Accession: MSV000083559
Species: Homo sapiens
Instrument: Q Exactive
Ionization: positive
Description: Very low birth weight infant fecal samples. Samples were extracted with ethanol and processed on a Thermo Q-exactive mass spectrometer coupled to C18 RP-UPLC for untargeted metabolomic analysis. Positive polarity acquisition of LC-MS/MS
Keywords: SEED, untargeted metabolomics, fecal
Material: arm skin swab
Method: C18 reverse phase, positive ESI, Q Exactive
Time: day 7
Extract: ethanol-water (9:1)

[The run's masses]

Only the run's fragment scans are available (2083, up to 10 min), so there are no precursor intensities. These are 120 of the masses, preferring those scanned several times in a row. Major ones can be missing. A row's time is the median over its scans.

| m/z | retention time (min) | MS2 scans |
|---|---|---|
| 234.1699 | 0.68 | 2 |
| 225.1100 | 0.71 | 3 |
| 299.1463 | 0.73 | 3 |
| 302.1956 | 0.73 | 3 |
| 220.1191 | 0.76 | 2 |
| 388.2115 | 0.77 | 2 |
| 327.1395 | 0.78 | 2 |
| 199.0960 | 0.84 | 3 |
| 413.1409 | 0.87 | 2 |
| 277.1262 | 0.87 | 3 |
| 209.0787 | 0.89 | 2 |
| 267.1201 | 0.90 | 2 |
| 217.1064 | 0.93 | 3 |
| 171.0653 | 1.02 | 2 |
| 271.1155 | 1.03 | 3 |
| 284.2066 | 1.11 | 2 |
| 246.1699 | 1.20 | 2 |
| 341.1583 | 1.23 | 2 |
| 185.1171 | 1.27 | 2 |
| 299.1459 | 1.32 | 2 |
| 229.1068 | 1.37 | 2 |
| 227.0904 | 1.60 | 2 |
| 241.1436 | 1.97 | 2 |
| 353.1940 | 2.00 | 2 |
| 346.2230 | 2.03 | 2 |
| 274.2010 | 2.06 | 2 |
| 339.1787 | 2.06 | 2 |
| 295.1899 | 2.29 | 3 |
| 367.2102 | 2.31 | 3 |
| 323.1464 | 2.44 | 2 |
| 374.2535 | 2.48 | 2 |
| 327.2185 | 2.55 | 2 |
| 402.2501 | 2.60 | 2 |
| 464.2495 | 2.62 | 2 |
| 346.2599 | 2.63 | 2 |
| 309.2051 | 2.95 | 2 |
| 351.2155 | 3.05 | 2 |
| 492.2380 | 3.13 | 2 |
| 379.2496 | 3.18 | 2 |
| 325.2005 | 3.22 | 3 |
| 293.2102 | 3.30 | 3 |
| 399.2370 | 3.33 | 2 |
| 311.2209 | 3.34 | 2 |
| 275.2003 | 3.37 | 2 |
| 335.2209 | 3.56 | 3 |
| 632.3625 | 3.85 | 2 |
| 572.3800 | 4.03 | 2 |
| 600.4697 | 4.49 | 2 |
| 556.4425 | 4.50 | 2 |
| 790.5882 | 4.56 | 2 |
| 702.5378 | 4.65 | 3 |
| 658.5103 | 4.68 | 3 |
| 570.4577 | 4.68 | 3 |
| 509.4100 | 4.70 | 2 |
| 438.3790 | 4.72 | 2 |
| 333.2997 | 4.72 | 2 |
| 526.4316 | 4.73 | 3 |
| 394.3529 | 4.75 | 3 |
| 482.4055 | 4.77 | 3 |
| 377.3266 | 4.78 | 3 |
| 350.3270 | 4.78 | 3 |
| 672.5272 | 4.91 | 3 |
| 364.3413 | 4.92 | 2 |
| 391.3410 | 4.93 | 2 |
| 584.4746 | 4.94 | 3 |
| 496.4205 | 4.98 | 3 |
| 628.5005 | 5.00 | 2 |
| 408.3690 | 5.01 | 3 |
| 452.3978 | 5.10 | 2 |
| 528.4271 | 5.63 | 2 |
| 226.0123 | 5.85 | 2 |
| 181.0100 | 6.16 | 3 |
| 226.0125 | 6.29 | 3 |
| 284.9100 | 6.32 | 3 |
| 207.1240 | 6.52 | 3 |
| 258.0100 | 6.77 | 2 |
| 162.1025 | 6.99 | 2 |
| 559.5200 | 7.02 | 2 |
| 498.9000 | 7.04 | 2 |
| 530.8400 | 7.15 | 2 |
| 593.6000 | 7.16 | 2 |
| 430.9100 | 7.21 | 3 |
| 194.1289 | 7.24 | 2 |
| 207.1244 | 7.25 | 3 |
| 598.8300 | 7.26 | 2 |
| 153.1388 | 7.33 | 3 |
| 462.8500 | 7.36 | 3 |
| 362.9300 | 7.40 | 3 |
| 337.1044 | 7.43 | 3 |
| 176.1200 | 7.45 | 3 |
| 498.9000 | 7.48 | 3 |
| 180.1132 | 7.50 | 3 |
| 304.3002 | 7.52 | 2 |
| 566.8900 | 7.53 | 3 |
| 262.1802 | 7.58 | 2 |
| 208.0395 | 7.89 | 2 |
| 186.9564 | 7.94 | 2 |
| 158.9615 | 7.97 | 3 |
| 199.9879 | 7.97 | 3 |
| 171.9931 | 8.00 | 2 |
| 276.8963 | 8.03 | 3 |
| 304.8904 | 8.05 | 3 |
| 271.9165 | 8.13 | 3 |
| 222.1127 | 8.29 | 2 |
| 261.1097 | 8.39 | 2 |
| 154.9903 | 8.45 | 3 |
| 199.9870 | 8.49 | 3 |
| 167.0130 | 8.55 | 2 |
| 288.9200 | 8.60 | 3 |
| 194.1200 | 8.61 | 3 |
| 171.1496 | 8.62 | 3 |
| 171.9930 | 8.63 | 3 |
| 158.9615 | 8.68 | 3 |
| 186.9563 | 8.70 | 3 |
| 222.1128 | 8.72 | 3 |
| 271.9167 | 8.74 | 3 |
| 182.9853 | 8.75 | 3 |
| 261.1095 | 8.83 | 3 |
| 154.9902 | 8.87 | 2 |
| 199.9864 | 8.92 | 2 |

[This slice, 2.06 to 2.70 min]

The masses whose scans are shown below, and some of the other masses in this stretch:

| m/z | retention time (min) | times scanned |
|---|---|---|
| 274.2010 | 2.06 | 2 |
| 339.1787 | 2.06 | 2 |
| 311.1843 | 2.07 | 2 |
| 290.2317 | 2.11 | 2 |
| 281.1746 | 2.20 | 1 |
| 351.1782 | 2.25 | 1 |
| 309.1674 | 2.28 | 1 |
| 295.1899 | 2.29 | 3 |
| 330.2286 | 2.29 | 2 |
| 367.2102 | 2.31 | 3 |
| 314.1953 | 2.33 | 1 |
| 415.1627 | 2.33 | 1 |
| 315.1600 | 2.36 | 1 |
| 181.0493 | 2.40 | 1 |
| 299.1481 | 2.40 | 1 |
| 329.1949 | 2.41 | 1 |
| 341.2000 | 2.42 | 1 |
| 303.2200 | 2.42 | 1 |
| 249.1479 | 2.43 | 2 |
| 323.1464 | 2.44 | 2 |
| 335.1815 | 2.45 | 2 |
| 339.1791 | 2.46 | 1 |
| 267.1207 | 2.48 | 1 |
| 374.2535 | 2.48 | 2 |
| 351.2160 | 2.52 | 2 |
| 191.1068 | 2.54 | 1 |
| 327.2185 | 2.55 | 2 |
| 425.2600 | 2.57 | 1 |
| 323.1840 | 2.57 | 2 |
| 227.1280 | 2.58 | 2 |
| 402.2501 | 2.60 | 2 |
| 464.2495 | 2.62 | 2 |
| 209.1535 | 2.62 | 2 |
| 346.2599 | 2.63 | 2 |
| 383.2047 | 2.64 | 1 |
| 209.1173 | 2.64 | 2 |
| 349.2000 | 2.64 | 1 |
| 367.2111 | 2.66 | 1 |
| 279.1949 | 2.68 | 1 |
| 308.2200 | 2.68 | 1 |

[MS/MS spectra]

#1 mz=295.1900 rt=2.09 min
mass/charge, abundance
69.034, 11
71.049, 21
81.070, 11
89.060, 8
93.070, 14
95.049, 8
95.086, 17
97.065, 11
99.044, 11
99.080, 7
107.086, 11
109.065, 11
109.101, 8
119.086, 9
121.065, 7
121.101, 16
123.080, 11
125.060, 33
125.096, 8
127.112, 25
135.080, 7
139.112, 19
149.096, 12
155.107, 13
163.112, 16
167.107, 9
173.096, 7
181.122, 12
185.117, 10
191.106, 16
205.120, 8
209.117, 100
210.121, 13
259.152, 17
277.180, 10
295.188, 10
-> C17H27O4+; most likely C17H26O4 as [M+H]+. No structure assigned. Estimated probability 0.86.
Peak assignments: m/z 295.188 precursor | m/z 277.180 C17H25O3+ loss of H2O | m/z 209.117 C12H17O3+ loss of C5H10O | m/z 191.106 C12H15O2+ | m/z 185.117 C10H17O3+ | m/z 181.122 C11H17O2+ | m/z 167.107 C10H15O2+ | m/z 163.112 C11H15O+ | m/z 155.107 C9H15O2+ | m/z 149.096 C10H13O+ | m/z 139.112 C9H15O+ | m/z 135.080 C9H11O+ | m/z 127.112 C8H15O+ | m/z 125.060 C7H9O2+ | m/z 121.065 C8H9O+ | m/z 119.086 C9H11+ | m/z 109.101 C8H13+ | m/z 109.065 C7H9O+ | m/z 107.086 C8H11+ | m/z 99.080 C6H11O+ | m/z 99.044 C5H7O2+ | m/z 97.065 C6H9O+ | m/z 95.086 C7H11+ | m/z 95.049 C6H7O+ | m/z 93.070 C7H9+ | m/z 81.070 C6H9+ | m/z 71.049 C4H7O+ | m/z 69.034 C4H5O+

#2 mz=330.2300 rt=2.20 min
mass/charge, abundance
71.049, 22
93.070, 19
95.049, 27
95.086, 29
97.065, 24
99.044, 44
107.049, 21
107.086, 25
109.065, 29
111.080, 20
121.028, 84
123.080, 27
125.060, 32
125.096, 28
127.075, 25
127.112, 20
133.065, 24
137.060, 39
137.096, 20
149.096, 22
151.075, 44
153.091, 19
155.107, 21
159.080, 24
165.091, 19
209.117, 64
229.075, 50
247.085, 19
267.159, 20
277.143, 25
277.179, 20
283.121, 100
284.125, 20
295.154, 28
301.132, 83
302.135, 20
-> Ion formula probably C17H32NO5+. This scan alone may not settle the call. Estimated probability 0.61.
Peak assignments: m/z 277.179 C17H25O3+ loss of 2 H2O + NH3 | m/z 267.159 C15H23O4+ | m/z 165.091 C10H13O2+ | m/z 159.080 C11H11O+ | m/z 155.107 C9H15O2+ | m/z 153.091 C9H13O2+ | m/z 151.075 C9H11O2+ | m/z 149.096 C10H13O+ | m/z 137.096 C9H13O+ | m/z 137.060 C8H9O2+ | m/z 133.065 C9H9O+ | m/z 127.112 C8H15O+ | m/z 127.075 C7H11O2+ | m/z 125.060 C7H9O2+ | m/z 121.028 C7H5O2+ | m/z 111.080 C7H11O+ | m/z 109.065 C7H9O+ | m/z 107.086 C8H11+ | m/z 107.049 C7H7O+ | m/z 99.044 C5H7O2+ | m/z 97.065 C6H9O+ | m/z 95.086 C7H11+ | m/z 95.049 C6H7O+ | m/z 93.070 C7H9+ | m/z 71.049 C4H7O+
Ranked candidates for C17H28O5 [M+NH4]+: Arteether, CCOC1OC2OC3(C)CCC4C(C)CCC(C1C)C24OO3: 15% | none of these: 85%

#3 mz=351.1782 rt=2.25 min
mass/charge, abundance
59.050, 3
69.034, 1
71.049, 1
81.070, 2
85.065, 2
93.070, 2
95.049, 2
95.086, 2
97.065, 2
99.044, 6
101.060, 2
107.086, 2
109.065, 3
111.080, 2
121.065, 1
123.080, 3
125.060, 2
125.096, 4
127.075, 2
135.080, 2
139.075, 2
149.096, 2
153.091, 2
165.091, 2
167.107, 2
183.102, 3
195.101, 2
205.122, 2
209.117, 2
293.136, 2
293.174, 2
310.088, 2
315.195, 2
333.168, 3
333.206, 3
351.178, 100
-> C17H28NaO6+; most likely C17H28O6 as [M+Na]+. No structure assigned. Estimated probability 0.90.
Peak assignments: m/z 351.178 precursor | m/z 333.168 C17H26NaO5+ loss of H2O | m/z 293.136 C14H22NaO5+ loss of C3H6O | m/z 209.117 C12H17O3+ | m/z 205.122 C13H17O2+ | m/z 195.101 C11H15O3+ | m/z 183.102 C10H15O3+ | m/z 167.107 C10H15O2+ | m/z 165.091 C10H13O2+ | m/z 153.091 C9H13O2+ | m/z 149.096 C10H13O+ | m/z 139.075 C8H11O2+ | m/z 135.080 C9H11O+ | m/z 127.075 C7H11O2+ | m/z 125.060 C7H9O2+ | m/z 121.065 C8H9O+ | m/z 111.080 C7H11O+ | m/z 109.065 C7H9O+ | m/z 107.086 C8H11+ | m/z 101.060 C5H9O2+ | m/z 99.044 C5H7O2+ | m/z 97.065 C6H9O+ | m/z 95.086 C7H11+ | m/z 95.049 C6H7O+ | m/z 93.070 C7H9+ | m/z 85.065 C5H9O+ | m/z 81.070 C6H9+ | m/z 71.049 C4H7O+ | m/z 69.034 C4H5O+ | m/z 59.050 C3H7O+

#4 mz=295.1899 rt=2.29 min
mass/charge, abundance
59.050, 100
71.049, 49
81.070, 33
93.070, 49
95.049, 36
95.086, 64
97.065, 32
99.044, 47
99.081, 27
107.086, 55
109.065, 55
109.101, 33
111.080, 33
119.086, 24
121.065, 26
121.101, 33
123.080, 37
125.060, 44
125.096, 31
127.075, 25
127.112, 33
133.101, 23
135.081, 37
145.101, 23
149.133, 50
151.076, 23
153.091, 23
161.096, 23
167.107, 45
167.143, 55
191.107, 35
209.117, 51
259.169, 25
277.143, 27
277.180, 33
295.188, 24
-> C17H27O4+; most likely C17H26O4 as [M+H]+. No structure assigned. Estimated probability 0.85.
Peak assignments: m/z 295.188 precursor | m/z 277.180 C17H25O3+ loss of H2O | m/z 259.169 C17H23O2+ loss of 2 H2O | m/z 209.117 C12H17O3+ loss of C5H10O | m/z 191.107 C12H15O2+ | m/z 167.143 C11H19O+ | m/z 167.107 C10H15O2+ | m/z 161.096 C11H13O+ | m/z 153.091 C9H13O2+ | m/z 151.076 C9H11O2+ | m/z 149.133 C11H17+ | m/z 145.101 C11H13+ | m/z 135.081 C9H11O+ | m/z 133.101 C10H13+ | m/z 127.112 C8H15O+ | m/z 127.075 C7H11O2+ | m/z 125.060 C7H9O2+ | m/z 121.065 C8H9O+ | m/z 119.086 C9H11+ | m/z 111.080 C7H11O+ | m/z 109.101 C8H13+ | m/z 109.065 C7H9O+ | m/z 107.086 C8H11+ | m/z 99.081 C6H11O+ | m/z 99.044 C5H7O2+ | m/z 97.065 C6H9O+ | m/z 95.086 C7H11+ | m/z 95.049 C6H7O+ | m/z 93.070 C7H9+ | m/z 81.070 C6H9+ | m/z 71.049 C4H7O+ | m/z 59.050 C3H7O+

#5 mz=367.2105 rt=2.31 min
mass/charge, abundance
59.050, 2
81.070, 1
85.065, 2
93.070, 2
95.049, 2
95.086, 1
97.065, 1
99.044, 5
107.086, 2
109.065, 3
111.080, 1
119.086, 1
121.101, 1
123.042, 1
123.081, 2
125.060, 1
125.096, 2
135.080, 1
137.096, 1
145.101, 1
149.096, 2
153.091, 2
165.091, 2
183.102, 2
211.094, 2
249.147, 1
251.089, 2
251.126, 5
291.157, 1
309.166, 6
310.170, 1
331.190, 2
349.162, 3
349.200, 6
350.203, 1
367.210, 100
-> Likely magnesium adduct ion: MgC16H36O5Cl+. Estimated probability 0.67.

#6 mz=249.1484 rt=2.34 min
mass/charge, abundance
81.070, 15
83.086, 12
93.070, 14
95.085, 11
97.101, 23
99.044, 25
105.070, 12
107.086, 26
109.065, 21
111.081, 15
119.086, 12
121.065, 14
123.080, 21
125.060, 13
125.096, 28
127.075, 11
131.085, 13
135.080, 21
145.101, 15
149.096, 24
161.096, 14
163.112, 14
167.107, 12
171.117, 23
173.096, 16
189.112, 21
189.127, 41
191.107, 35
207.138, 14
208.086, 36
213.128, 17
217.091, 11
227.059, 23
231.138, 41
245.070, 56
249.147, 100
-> Composition C15H21O3+; not identified further. Estimated probability 0.95.
Peak assignments: m/z 249.147 precursor | m/z 231.138 C15H19O2+ loss of H2O | m/z 213.128 C15H17O+ loss of 2 H2O | m/z 207.138 C13H19O2+ loss of C2H2O | m/z 191.107 C12H15O2+ loss of C3H6O | m/z 189.127 C13H17O+ loss of C2H4O2 | m/z 173.096 C12H13O+ loss of C3H8O2 | m/z 171.117 C13H15+ loss of C2H6O3 | m/z 167.107 C10H15O2+ loss of C5H6O | m/z 163.112 C11H15O+ loss of C4H6O2 | m/z 161.096 C11H13O+ loss of C4H8O2 | m/z 149.096 C10H13O+ | m/z 145.101 C11H13+ | m/z 135.080 C9H11O+ | m/z 131.085 C10H11+ | m/z 127.075 C7H11O2+ | m/z 125.060 C7H9O2+ | m/z 121.065 C8H9O+ | m/z 119.086 C9H11+ | m/z 111.081 C7H11O+ | m/z 109.065 C7H9O+ | m/z 107.086 C8H11+ | m/z 105.070 C8H9+ | m/z 99.044 C5H7O2+ | m/z 97.101 C7H13+ | m/z 95.085 C7H11+ | m/z 93.070 C7H9+ | m/z 83.086 C6H11+ | m/z 81.070 C6H9+

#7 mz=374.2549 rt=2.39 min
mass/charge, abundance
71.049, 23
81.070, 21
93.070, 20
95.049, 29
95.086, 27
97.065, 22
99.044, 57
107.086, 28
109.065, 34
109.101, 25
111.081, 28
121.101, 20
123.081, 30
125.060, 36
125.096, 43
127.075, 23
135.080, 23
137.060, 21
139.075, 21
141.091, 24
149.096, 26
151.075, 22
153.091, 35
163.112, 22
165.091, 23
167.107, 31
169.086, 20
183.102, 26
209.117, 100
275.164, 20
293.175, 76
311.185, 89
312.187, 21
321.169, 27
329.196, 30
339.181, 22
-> C19H36NO6+; most likely C19H32O6 as [M+NH4]+. No structure assigned. Estimated probability 0.86.
Peak assignments: m/z 329.196 C17H29O6+ loss of C2H7N | m/z 311.185 C17H27O5+ | m/z 293.175 C17H25O4+ | m/z 275.164 C17H23O3+ | m/z 183.102 C10H15O3+ | m/z 169.086 C9H13O3+ | m/z 167.107 C10H15O2+ | m/z 165.091 C10H13O2+ | m/z 163.112 C11H15O+ | m/z 153.091 C9H13O2+ | m/z 151.075 C9H11O2+ | m/z 149.096 C10H13O+ | m/z 141.091 C8H13O2+ | m/z 139.075 C8H11O2+ | m/z 137.060 C8H9O2+ | m/z 135.080 C9H11O+ | m/z 127.075 C7H11O2+ | m/z 125.060 C7H9O2+ | m/z 111.081 C7H11O+ | m/z 109.101 C8H13+ | m/z 109.065 C7H9O+ | m/z 107.086 C8H11+ | m/z 99.044 C5H7O2+ | m/z 97.065 C6H9O+ | m/z 95.086 C7H11+ | m/z 95.049 C6H7O+ | m/z 93.070 C7H9+ | m/z 81.070 C6H9+ | m/z 71.049 C4H7O+

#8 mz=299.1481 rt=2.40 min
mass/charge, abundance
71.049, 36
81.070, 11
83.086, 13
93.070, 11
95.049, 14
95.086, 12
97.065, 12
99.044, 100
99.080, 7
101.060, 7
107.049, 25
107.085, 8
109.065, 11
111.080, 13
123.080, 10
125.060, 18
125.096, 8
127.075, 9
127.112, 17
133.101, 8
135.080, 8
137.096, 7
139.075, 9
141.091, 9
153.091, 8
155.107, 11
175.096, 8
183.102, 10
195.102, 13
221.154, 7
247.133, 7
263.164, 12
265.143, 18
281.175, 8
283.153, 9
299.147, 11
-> C15H23O6+; most likely C15H22O6 as [M+H]+. No structure assigned. Estimated probability 0.74.
Peak assignments: m/z 299.147 precursor | m/z 221.154 C14H21O2+ loss of CH2O4 | m/z 195.102 C11H15O3+ | m/z 183.102 C10H15O3+ | m/z 175.096 C8H15O4+ | m/z 155.107 C9H15O2+ | m/z 153.091 C9H13O2+ | m/z 141.091 C8H13O2+ | m/z 139.075 C8H11O2+ | m/z 137.096 C9H13O+ | m/z 135.080 C9H11O+ | m/z 133.101 C10H13+ | m/z 127.112 C8H15O+ | m/z 127.075 C7H11O2+ | m/z 125.060 C7H9O2+ | m/z 111.080 C7H11O+ | m/z 109.065 C7H9O+ | m/z 107.085 C8H11+ | m/z 107.049 C7H7O+ | m/z 101.060 C5H9O2+ | m/z 99.080 C6H11O+ | m/z 99.044 C5H7O2+ | m/z 97.065 C6H9O+ | m/z 95.086 C7H11+ | m/z 95.049 C6H7O+ | m/z 93.070 C7H9+ | m/z 83.086 C6H11+ | m/z 81.070 C6H9+ | m/z 71.049 C4H7O+

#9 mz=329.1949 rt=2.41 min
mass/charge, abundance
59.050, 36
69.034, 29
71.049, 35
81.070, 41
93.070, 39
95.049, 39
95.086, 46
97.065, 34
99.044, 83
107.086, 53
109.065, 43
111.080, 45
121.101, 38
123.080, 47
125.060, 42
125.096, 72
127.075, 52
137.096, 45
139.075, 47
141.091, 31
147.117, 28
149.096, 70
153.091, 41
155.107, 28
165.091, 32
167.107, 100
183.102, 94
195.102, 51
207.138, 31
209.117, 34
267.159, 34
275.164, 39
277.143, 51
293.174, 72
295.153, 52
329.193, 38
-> C17H29O6+; most likely C17H28O6 as [M+H]+. No structure assigned. Another ion of the same compound would help confirm this. Estimated probability 0.81.
Peak assignments: m/z 329.193 precursor | m/z 295.153 C16H23O5+ | m/z 293.174 C17H25O4+ loss of 2 H2O | m/z 277.143 C16H21O4+ | m/z 275.164 C17H23O3+ loss of 3 H2O | m/z 267.159 C15H23O4+ loss of C2H6O2 | m/z 209.117 C12H17O3+ | m/z 207.138 C13H19O2+ | m/z 195.102 C11H15O3+ | m/z 183.102 C10H15O3+ | m/z 167.107 C10H15O2+ | m/z 165.091 C10H13O2+ | m/z 155.107 C9H15O2+ | m/z 153.091 C9H13O2+ | m/z 149.096 C10H13O+ | m/z 147.117 C11H15+ | m/z 141.091 C8H13O2+ | m/z 139.075 C8H11O2+ | m/z 137.096 C9H13O+ | m/z 127.075 C7H11O2+ | m/z 125.060 C7H9O2+ | m/z 111.080 C7H11O+ | m/z 109.065 C7H9O+ | m/z 107.086 C8H11+ | m/z 99.044 C5H7O2+ | m/z 97.065 C6H9O+ | m/z 95.086 C7H11+ | m/z 95.049 C6H7O+ | m/z 93.070 C7H9+ | m/z 81.070 C6H9+ | m/z 71.049 C4H7O+ | m/z 69.034 C4H5O+ | m/z 59.050 C3H7O+

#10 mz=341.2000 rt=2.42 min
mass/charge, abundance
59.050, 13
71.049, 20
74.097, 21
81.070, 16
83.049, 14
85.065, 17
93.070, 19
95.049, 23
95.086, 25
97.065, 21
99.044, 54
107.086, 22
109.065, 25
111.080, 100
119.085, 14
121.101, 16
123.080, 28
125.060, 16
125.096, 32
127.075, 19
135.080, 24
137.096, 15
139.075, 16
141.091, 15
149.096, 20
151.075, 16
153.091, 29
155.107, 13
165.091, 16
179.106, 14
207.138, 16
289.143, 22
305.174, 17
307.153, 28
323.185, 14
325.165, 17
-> Low-mass fragments fit 119.085 C9H11+, 107.086 C8H11+, 95.086 C7H11+, 93.070 C7H9+, 81.070 C6H9+, 74.097 C4H12N+, 59.050 C3H7O+.

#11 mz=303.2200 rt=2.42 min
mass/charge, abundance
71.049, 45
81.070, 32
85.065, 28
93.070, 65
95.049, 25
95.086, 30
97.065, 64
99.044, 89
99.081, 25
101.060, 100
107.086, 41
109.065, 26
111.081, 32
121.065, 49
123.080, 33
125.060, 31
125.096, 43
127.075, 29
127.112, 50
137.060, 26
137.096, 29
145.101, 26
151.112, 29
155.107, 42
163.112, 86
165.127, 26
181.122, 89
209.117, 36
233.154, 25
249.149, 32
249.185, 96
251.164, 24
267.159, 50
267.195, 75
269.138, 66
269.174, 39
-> Low-mass fragments fit 95.086 C7H11+, 93.070 C7H9+, 81.070 C6H9+.

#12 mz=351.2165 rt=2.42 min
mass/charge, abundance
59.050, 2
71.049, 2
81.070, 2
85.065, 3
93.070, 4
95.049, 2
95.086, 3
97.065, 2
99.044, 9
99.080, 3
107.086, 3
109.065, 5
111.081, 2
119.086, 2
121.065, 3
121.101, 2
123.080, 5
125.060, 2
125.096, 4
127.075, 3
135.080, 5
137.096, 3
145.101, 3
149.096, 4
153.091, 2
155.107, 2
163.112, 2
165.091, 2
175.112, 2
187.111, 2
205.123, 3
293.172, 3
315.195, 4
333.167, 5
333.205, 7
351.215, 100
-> C18H32NaO5+; most likely C18H32O5 as [M+Na]+. No structure assigned. This scan alone may not settle the call. Estimated probability 0.88.
Peak assignments: m/z 351.215 precursor | m/z 333.205 C18H30NaO4+ loss of H2O | m/z 293.172 C15H26NaO4+ loss of C3H6O | m/z 187.111 C13H15O+ | m/z 175.112 C12H15O+ | m/z 165.091 C10H13O2+ | m/z 163.112 C11H15O+ | m/z 155.107 C9H15O2+ | m/z 153.091 C9H13O2+ | m/z 149.096 C10H13O+ | m/z 145.101 C11H13+ | m/z 137.096 C9H13O+ | m/z 135.080 C9H11O+ | m/z 127.075 C7H11O2+ | m/z 125.060 C7H9O2+ | m/z 121.065 C8H9O+ | m/z 119.086 C9H11+ | m/z 111.081 C7H11O+ | m/z 109.065 C7H9O+ | m/z 107.086 C8H11+ | m/z 99.080 C6H11O+ | m/z 99.044 C5H7O2+ | m/z 97.065 C6H9O+ | m/z 95.086 C7H11+ | m/z 95.049 C6H7O+ | m/z 93.070 C7H9+ | m/z 85.065 C5H9O+ | m/z 81.070 C6H9+ | m/z 71.049 C4H7O+ | m/z 59.050 C3H7O+
Ranked candidates for C18H32O5 [M+Na]+: 12-(5-ethyloxolan-2-yl)-7,12-dihydroxydodec-9-enoic acid, CCC1CCC(C(O)CC=CCC(O)CCCCCC(=O)O)O1: 11% | CCC(O)C1CC(O)C(CC=CCCCCCCCC(=O)O)O1: 4% | none of these: 85%

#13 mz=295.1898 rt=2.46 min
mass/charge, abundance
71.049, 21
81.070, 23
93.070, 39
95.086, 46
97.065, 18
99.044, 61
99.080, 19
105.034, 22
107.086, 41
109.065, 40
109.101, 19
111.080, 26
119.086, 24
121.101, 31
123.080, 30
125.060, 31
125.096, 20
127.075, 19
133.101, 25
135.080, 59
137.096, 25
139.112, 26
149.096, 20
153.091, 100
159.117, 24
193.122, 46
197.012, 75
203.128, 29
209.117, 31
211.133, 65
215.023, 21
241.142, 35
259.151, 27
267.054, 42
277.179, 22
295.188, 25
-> C17H27O4+; most likely C17H26O4 as [M+H]+. No structure assigned. Estimated probability 0.83.
Peak assignments: m/z 295.188 precursor | m/z 277.179 C17H25O3+ loss of H2O | m/z 241.142 C13H21O4+ loss of C4H6 | m/z 211.133 C12H19O3+ loss of C5H8O | m/z 209.117 C12H17O3+ loss of C5H10O | m/z 203.128 C10H19O4+ loss of C7H8 | m/z 193.122 C12H17O2+ | m/z 159.117 C12H15+ | m/z 153.091 C9H13O2+ | m/z 149.096 C10H13O+ | m/z 139.112 C9H15O+ | m/z 137.096 C9H13O+ | m/z 135.080 C9H11O+ | m/z 133.101 C10H13+ | m/z 127.075 C7H11O2+ | m/z 125.060 C7H9O2+ | m/z 119.086 C9H11+ | m/z 111.080 C7H11O+ | m/z 109.101 C8H13+ | m/z 109.065 C7H9O+ | m/z 107.086 C8H11+ | m/z 105.034 C7H5O+ | m/z 99.080 C6H11O+ | m/z 99.044 C5H7O2+ | m/z 97.065 C6H9O+ | m/z 95.086 C7H11+ | m/z 93.070 C7H9+ | m/z 81.070 C6H9+ | m/z 71.049 C4H7O+

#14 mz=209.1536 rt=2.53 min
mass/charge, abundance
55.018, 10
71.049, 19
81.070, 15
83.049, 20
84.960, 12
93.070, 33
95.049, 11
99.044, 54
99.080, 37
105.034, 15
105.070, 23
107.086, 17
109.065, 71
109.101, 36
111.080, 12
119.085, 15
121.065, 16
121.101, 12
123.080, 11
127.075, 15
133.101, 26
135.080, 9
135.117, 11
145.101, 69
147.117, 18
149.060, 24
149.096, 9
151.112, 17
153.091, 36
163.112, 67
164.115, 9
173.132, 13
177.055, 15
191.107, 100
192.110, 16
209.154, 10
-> C13H21O2+; most likely C13H20O2 as [M+H]+. No structure assigned. Estimated probability 0.85.
Peak assignments: m/z 209.154 precursor | m/z 173.132 C13H17+ loss of 2 H2O | m/z 163.112 C11H15O+ loss of C2H6O | m/z 153.091 C9H13O2+ loss of C4H8 | m/z 151.112 C10H15O+ loss of C3H6O | m/z 149.096 C10H13O+ loss of C3H8O | m/z 147.117 C11H15+ loss of C2H6O2 | m/z 145.101 C11H13+ | m/z 135.117 C10H15+ loss of C3H6O2 | m/z 135.080 C9H11O+ loss of C4H10O | m/z 133.101 C10H13+ loss of C3H8O2 | m/z 127.075 C7H11O2+ loss of C6H10 | m/z 121.065 C8H9O+ loss of C5H12O | m/z 119.085 C9H11+ loss of C4H10O2 | m/z 111.080 C7H11O+ loss of C6H10O | m/z 109.101 C8H13+ | m/z 109.065 C7H9O+ | m/z 107.086 C8H11+ | m/z 105.070 C8H9+ | m/z 105.034 C7H5O+ | m/z 99.080 C6H11O+ | m/z 99.044 C5H7O2+ | m/z 95.049 C6H7O+ | m/z 93.070 C7H9+ | m/z 83.049 C5H7O+ | m/z 81.070 C6H9+ | m/z 71.049 C4H7O+ | m/z 55.018 C3H3O+

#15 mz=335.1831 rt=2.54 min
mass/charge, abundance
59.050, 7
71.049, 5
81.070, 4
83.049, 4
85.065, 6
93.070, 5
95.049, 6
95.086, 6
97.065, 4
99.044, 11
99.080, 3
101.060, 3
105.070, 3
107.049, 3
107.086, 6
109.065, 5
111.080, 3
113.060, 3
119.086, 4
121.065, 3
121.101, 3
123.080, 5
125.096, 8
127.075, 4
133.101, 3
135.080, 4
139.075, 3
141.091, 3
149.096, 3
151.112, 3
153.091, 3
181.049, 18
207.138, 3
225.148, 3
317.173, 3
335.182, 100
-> C17H28NaO5+; most likely C17H28O5 as [M+Na]+. No structure assigned. This scan alone may not settle the call. Estimated probability 0.91.
Peak assignments: m/z 335.182 precursor | m/z 317.173 C17H26NaO4+ loss of H2O | m/z 225.148 C13H21O3+ | m/z 207.138 C13H19O2+ | m/z 181.049 C9H9O4+ | m/z 153.091 C9H13O2+ | m/z 151.112 C10H15O+ | m/z 149.096 C10H13O+ | m/z 141.091 C8H13O2+ | m/z 139.075 C8H11O2+ | m/z 135.080 C9H11O+ | m/z 133.101 C10H13+ | m/z 127.075 C7H11O2+ | m/z 121.065 C8H9O+ | m/z 119.086 C9H11+ | m/z 113.060 C6H9O2+ | m/z 111.080 C7H11O+ | m/z 109.065 C7H9O+ | m/z 107.086 C8H11+ | m/z 107.049 C7H7O+ | m/z 105.070 C8H9+ | m/z 101.060 C5H9O2+ | m/z 99.080 C6H11O+ | m/z 99.044 C5H7O2+ | m/z 97.065 C6H9O+ | m/z 95.086 C7H11+ | m/z 95.049 C6H7O+ | m/z 93.070 C7H9+ | m/z 85.065 C5H9O+ | m/z 83.049 C5H7O+ | m/z 81.070 C6H9+ | m/z 71.049 C4H7O+ | m/z 59.050 C3H7O+

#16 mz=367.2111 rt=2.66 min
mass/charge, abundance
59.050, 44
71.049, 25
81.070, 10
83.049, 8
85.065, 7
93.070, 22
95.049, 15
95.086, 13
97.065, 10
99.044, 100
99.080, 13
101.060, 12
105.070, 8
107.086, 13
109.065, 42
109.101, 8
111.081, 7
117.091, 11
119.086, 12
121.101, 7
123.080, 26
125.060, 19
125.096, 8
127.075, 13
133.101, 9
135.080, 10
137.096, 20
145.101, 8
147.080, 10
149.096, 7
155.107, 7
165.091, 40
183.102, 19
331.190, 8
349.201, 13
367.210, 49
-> C20H31O6+; most likely C20H30O6 as [M+H]+. No structure assigned. This scan alone may not settle the call. Estimated probability 0.78.
Peak assignments: m/z 367.210 precursor | m/z 349.201 C20H29O5+ loss of H2O | m/z 331.190 C20H27O4+ loss of 2 H2O | m/z 183.102 C10H15O3+ | m/z 165.091 C10H13O2+ | m/z 155.107 C9H15O2+ | m/z 149.096 C10H13O+ | m/z 147.080 C10H11O+ | m/z 145.101 C11H13+ | m/z 137.096 C9H13O+ | m/z 135.080 C9H11O+ | m/z 133.101 C10H13+ | m/z 127.075 C7H11O2+ | m/z 125.060 C7H9O2+ | m/z 119.086 C9H11+ | m/z 117.091 C6H13O2+ | m/z 111.081 C7H11O+ | m/z 109.101 C8H13+ | m/z 109.065 C7H9O+ | m/z 107.086 C8H11+ | m/z 105.070 C8H9+ | m/z 101.060 C5H9O2+ | m/z 99.080 C6H11O+ | m/z 99.044 C5H7O2+ | m/z 97.065 C6H9O+ | m/z 95.086 C7H11+ | m/z 95.049 C6H7O+ | m/z 93.070 C7H9+ | m/z 85.065 C5H9O+ | m/z 83.049 C5H7O+ | m/z 81.070 C6H9+ | m/z 71.049 C4H7O+ | m/z 59.050 C3H7O+

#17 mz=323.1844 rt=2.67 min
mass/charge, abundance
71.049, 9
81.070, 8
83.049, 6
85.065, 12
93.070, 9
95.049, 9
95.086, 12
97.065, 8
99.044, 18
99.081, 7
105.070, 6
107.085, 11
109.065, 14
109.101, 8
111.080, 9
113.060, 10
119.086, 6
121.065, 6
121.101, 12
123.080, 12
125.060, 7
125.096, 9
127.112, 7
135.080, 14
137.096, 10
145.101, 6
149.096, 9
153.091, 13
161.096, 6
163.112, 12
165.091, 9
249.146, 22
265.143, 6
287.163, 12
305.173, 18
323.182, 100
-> Mass differences fit H2O to 305.173, 2 H2O to 287.163. Low-mass fragments fit 145.101 C11H13+, 119.086 C9H11+, 109.101 C8H13+, 107.085 C8H11+, 105.070 C8H9+, 95.086 C7H11+, 93.070 C7H9+, 81.070 C6H9+. Tentative formulas, best first: C16H28NaO5+, score 0.11.

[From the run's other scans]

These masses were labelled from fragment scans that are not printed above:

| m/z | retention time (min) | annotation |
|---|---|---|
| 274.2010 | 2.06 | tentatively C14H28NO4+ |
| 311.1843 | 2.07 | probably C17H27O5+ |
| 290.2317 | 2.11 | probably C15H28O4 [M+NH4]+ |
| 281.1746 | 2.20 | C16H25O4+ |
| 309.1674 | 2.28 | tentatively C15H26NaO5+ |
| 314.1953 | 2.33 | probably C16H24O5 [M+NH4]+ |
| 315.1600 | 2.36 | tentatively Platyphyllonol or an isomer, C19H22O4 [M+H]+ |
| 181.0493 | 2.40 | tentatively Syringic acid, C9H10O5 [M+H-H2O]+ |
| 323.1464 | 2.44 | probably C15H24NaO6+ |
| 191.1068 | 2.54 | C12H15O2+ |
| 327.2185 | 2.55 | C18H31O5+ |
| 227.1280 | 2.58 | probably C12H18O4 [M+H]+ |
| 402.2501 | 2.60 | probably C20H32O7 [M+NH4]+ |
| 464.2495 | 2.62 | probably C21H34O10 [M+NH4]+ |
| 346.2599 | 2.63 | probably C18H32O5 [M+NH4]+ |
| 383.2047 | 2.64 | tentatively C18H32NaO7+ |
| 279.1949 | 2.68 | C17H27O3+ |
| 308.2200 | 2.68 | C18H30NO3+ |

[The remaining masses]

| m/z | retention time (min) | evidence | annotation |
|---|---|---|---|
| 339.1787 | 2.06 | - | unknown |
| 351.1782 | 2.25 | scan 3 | probably C17H28O6 [M+Na]+ |
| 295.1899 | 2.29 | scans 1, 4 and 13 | probably C17H26O4 [M+H]+ |
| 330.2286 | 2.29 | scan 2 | tentatively C17H32NO5+ |
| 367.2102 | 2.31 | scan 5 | probably a magnesium adduct ion |
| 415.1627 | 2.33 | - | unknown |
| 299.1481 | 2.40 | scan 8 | probably C15H22O6 [M+H]+ |
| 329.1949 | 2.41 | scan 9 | probably C17H28O6 [M+H]+ |
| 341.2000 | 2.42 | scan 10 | unknown |
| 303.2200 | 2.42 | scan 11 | unknown |
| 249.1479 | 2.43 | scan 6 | C15H21O3+ |
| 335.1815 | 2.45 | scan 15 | probably C17H28O5 [M+Na]+ |
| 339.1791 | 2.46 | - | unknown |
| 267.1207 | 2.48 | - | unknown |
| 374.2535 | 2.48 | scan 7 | probably C19H32O6 [M+NH4]+ |
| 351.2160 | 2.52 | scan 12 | probably C18H32O5 [M+Na]+ |
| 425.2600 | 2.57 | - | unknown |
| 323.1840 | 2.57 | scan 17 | unknown |
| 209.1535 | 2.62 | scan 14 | probably C13H20O2 [M+H]+ |
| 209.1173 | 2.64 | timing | probably [M+H-H2O]+ of the molecule that gives 227.1280 (C12H18O4) |
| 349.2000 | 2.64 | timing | probably [M+H-H2O]+ of the molecule that gives 367.2111 (C20H30O6) |
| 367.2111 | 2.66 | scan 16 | probably C20H30O6 [M+H]+ |

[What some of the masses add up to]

- At 2.58 min, 2 masses probably come from one molecule, C12H18O4: 227.1280 [M+H]+ and 209.1173 [M+H-H2O]+.
- At 2.66 min, 2 masses probably come from one molecule, C20H30O6: 367.2111 [M+H]+ and 349.2000 [M+H-H2O]+.